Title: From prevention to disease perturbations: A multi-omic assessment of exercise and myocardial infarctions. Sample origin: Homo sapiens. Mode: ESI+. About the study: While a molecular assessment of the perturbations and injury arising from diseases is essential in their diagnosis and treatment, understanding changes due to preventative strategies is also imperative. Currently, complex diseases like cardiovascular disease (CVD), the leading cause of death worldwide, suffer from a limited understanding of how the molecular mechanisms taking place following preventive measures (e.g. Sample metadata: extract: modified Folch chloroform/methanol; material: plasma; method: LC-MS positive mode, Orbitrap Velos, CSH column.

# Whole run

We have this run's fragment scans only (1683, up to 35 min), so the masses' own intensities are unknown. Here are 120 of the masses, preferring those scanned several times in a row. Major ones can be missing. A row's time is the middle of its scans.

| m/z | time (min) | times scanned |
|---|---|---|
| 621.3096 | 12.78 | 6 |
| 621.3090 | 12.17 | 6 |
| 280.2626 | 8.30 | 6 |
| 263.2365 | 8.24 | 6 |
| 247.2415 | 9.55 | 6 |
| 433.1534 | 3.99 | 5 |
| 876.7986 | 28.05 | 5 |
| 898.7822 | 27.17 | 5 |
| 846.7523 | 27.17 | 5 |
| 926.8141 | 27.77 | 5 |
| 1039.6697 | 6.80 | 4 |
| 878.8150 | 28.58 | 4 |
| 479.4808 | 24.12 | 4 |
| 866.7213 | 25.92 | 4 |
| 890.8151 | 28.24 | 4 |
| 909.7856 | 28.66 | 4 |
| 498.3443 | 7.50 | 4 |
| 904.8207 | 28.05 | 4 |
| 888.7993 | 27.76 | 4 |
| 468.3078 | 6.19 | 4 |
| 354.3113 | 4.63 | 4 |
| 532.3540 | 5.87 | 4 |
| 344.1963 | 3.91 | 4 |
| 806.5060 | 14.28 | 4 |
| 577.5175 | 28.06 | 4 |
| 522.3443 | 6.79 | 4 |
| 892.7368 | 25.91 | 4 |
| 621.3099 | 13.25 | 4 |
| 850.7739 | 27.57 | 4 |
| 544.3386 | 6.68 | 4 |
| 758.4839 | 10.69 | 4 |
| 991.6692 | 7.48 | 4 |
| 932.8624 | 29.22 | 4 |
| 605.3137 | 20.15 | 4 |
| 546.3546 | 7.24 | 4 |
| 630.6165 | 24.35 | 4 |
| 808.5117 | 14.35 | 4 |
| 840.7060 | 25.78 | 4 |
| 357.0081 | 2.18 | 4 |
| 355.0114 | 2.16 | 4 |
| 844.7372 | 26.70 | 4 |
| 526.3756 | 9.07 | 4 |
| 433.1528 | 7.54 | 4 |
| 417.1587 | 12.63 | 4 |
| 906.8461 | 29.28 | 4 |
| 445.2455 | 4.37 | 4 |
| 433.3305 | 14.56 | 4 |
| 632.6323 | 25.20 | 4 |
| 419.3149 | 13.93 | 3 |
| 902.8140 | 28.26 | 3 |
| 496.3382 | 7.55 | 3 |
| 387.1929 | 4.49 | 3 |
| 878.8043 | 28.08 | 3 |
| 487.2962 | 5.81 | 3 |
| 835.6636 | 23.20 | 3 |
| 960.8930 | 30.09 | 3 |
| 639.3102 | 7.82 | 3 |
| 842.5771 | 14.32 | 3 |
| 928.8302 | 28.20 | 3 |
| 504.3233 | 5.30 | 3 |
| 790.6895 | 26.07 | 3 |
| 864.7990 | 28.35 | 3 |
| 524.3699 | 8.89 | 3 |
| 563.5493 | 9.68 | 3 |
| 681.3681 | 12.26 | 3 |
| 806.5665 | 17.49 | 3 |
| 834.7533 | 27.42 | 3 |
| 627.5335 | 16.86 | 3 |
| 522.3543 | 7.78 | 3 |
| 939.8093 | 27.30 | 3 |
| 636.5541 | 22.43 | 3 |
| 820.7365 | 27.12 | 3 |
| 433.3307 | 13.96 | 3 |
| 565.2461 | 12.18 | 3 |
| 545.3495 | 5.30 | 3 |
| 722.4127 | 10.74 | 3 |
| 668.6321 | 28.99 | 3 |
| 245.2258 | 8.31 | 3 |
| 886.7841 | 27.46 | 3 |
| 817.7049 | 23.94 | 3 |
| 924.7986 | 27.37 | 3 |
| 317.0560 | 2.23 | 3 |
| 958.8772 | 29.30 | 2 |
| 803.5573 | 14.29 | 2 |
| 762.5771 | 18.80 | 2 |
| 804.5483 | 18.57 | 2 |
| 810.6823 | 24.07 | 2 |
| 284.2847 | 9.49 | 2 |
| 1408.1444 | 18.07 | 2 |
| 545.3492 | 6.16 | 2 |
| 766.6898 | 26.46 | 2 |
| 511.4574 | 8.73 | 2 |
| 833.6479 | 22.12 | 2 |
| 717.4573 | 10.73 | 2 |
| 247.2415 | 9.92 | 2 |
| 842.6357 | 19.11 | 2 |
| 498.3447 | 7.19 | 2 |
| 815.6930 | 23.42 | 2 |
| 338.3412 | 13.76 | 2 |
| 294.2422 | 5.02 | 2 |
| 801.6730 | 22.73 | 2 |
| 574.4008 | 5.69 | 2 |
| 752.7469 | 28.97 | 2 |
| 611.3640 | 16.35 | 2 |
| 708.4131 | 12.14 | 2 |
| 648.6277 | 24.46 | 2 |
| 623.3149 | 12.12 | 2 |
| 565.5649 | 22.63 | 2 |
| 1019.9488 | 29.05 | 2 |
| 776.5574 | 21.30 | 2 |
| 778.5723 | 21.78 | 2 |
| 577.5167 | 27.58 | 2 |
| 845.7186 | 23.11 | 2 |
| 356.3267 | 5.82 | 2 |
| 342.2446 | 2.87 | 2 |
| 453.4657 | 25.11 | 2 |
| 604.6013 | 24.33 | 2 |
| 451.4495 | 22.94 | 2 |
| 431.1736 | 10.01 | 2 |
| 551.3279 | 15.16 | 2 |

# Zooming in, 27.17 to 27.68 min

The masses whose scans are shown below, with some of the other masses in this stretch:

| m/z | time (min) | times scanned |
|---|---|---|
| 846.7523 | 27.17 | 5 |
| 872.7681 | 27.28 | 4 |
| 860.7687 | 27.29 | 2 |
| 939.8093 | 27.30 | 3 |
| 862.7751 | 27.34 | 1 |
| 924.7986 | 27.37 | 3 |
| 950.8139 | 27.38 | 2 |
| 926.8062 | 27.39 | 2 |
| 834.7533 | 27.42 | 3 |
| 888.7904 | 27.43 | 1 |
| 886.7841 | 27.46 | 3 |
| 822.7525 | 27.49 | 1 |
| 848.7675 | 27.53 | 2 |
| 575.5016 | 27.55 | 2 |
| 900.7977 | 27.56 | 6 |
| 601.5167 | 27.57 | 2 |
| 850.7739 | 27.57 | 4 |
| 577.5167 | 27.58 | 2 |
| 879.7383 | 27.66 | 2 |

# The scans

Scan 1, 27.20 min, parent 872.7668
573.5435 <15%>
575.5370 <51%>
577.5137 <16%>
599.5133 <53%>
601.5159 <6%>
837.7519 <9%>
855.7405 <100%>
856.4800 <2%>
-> Peaks explained: 855.7405 C55H99O6+, 575.5370 C38H71O3+, 573.5435 C35H73O5+. Composition C55H102NO6+; not identified further.

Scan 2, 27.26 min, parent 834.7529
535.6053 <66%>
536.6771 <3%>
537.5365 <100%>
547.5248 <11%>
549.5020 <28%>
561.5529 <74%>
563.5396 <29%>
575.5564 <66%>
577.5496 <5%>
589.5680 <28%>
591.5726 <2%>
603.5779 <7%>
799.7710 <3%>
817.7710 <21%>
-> Tentative composition C52H100NO6+.

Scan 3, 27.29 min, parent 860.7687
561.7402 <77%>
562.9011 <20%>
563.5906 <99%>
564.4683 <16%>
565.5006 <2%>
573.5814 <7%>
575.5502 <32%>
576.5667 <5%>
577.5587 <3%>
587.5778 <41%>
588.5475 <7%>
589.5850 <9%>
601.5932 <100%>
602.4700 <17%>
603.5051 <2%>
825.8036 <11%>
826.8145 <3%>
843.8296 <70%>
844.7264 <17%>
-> Peaks explained: 601.5932 C41H77O2+, 587.5778 C40H75O2+. Tentative composition C54H102NO6+.

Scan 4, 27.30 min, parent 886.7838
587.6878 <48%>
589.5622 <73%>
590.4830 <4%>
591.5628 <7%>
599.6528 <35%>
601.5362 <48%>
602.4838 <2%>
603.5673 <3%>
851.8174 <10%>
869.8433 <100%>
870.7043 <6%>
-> Tentative composition C56H104NO6+.

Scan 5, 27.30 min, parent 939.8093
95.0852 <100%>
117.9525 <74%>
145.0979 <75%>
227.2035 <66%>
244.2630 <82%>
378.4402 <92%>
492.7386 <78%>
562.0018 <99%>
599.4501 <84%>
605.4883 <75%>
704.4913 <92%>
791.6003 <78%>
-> Tentative composition C59H107N2O6+. This ion alone may not settle the call.

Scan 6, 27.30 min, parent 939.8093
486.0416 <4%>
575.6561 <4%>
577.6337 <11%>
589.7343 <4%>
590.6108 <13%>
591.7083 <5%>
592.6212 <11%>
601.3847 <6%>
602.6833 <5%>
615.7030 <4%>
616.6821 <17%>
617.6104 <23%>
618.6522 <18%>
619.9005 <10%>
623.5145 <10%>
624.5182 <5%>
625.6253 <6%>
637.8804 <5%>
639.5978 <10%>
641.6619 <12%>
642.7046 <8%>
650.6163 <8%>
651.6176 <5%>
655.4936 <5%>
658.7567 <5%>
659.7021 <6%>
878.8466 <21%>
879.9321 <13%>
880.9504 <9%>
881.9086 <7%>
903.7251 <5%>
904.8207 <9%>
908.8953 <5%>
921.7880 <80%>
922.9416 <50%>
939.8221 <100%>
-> Tentative composition C59H107N2O6+. This ion alone may not settle the call.

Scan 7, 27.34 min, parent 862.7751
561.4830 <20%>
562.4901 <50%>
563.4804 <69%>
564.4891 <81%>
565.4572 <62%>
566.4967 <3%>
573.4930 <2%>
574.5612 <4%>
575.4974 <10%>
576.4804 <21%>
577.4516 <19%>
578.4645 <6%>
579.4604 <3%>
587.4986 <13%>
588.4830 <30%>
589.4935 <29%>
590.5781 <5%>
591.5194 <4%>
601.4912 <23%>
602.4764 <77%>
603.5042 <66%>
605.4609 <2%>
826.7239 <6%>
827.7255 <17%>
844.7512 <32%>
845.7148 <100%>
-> Tentative composition C54H102NO6+. The selected precursor is its M+2 isotope peak.

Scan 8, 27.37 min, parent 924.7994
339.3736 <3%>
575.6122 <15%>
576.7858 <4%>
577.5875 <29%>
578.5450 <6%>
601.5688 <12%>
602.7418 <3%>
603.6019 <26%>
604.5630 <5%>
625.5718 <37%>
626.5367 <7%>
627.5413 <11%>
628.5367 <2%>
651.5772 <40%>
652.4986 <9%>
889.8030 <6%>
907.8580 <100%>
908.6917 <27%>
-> Assigned ions: 601.5688 C44H73+, 575.6122 C40H79O+. Composition C59H106NO6+; not identified further.

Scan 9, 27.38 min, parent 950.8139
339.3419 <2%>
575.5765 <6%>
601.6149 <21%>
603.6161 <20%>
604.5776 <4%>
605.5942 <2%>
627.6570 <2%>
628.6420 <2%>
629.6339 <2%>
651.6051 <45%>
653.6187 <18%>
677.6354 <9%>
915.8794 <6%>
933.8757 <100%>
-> Tentative composition C61H108NO6+. A better scan would help confirm this.

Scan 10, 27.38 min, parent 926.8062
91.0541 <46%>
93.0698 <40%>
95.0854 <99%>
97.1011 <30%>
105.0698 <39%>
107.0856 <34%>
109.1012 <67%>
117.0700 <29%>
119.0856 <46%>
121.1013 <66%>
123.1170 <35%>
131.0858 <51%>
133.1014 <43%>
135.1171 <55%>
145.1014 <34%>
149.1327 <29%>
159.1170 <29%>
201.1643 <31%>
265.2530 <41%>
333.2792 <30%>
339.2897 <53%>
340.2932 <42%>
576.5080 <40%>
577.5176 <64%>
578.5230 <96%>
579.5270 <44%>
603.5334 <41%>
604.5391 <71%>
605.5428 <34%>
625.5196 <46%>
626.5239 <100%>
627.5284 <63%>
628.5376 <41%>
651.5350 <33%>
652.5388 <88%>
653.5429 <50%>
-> Tentative composition C59H106NO6+.

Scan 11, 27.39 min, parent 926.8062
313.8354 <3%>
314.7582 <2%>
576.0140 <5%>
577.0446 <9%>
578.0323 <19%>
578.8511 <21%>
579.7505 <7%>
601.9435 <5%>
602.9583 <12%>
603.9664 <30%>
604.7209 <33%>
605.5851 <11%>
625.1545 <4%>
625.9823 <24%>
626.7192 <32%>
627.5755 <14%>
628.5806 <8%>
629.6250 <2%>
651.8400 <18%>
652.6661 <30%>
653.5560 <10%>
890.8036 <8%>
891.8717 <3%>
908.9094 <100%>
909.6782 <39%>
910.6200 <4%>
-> Composition C59H106NO6+; not identified further. The selected precursor is its M+2 isotope peak.

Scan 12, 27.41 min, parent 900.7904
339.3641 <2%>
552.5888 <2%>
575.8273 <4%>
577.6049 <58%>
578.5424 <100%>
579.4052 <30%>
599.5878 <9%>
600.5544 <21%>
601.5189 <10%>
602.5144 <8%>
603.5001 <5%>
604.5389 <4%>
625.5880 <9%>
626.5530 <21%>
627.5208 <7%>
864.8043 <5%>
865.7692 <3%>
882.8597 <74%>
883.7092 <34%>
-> Tentative composition C57H104NO6+. The selected precursor is its M+2 isotope peak.

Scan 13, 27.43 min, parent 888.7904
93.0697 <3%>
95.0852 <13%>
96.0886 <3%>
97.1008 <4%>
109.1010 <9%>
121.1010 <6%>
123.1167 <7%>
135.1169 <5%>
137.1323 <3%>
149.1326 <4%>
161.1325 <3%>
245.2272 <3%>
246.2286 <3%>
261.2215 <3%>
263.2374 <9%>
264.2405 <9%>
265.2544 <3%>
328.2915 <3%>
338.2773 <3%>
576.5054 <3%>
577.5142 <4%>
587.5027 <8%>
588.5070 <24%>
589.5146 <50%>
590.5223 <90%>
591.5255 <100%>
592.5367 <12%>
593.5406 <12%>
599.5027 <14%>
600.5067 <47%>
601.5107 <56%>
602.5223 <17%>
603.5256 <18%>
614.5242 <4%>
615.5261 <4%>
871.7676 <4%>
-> Composition C56H104NO6+; not identified further. The selected precursor is its M+2 isotope peak.

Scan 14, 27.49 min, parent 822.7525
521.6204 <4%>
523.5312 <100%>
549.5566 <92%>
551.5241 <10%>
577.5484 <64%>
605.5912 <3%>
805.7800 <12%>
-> Tentative composition C51H100NO6+. A better scan would help confirm this.

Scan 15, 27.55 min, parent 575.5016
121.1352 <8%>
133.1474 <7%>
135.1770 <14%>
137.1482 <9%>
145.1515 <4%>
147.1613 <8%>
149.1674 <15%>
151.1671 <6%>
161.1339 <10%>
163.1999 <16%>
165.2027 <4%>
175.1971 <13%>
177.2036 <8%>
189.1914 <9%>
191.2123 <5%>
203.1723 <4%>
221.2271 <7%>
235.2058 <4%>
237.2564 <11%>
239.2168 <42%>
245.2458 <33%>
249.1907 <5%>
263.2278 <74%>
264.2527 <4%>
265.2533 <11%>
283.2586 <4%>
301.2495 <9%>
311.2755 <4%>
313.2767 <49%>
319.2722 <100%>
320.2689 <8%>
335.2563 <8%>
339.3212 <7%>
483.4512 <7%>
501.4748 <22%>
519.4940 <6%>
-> Tentative composition C37H67O4+. A better scan would help confirm this. Some main peaks are unassigned, so the spectrum may be mixed.

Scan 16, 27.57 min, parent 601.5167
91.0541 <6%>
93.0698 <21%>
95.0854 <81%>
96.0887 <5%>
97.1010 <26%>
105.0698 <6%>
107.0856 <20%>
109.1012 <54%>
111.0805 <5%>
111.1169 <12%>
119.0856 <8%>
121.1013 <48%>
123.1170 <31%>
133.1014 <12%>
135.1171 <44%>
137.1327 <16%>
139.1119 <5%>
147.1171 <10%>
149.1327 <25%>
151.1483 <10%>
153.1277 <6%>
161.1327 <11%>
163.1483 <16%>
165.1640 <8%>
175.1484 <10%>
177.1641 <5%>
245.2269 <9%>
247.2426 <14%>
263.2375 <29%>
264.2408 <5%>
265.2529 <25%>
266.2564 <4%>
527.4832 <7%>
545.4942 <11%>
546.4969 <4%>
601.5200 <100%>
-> Assigned product ions: 109.1012 C8H13+, 95.0854 C7H11+. Likely formula C39H70O5 ([M+H-H2O]+, ion C39H69O4+).

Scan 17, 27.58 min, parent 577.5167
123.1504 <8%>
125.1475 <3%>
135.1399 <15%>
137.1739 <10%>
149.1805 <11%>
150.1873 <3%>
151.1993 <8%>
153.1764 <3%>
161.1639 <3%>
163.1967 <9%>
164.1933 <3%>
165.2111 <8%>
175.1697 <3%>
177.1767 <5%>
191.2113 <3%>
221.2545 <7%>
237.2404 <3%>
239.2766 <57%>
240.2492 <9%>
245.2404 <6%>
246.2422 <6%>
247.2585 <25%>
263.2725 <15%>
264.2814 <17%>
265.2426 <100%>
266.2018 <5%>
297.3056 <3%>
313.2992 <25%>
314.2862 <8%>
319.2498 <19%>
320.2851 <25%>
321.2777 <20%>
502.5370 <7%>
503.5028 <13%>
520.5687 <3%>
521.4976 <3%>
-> Composition C37H69O4+; not identified further. A better scan would help confirm this.

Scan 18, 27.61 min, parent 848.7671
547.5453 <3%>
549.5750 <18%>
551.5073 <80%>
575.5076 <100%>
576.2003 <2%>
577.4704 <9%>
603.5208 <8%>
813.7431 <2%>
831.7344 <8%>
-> Composition C53H102NO6+; not identified further.

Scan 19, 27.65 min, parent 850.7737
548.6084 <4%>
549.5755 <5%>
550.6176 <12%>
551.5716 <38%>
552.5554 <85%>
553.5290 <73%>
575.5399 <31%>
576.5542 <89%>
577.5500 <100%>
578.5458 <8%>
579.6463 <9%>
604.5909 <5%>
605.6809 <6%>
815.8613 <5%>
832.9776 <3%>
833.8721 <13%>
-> Composition C53H102NO6+; not identified further. The selected precursor is its M+2 isotope peak.

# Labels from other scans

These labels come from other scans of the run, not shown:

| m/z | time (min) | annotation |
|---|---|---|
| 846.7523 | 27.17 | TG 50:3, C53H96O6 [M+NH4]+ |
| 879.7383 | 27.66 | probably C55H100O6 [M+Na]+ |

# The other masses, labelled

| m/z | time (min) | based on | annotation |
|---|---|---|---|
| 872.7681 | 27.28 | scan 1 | C55H102NO6+ |
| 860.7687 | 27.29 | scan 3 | tentatively C54H102NO6+ |
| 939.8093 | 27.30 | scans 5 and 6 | tentatively C59H107N2O6+ |
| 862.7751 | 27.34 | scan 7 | perhaps an isotope peak of C54H102NO6+ |
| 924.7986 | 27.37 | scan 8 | probably C59H106NO6+ |
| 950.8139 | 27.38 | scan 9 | tentatively C61H108NO6+ |
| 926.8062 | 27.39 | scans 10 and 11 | perhaps an isotope peak of C59H106NO6+ |
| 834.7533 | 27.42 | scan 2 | tentatively C52H100NO6+ |
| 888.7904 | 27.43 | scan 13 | perhaps an isotope peak of C56H104NO6+ |
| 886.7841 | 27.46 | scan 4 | tentatively C56H104NO6+ |
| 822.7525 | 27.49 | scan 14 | tentatively C51H100NO6+ |
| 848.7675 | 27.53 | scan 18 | probably C53H102NO6+ |
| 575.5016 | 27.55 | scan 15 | tentatively C37H67O4+ (the spectrum may be mixed) |
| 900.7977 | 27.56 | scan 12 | perhaps an isotope peak of C57H104NO6+ |
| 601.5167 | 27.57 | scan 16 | probably C39H70O5 [M+H-H2O]+ |
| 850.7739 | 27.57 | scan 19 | perhaps an isotope peak of C53H102NO6+ |
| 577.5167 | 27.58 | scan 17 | probably C37H69O4+ |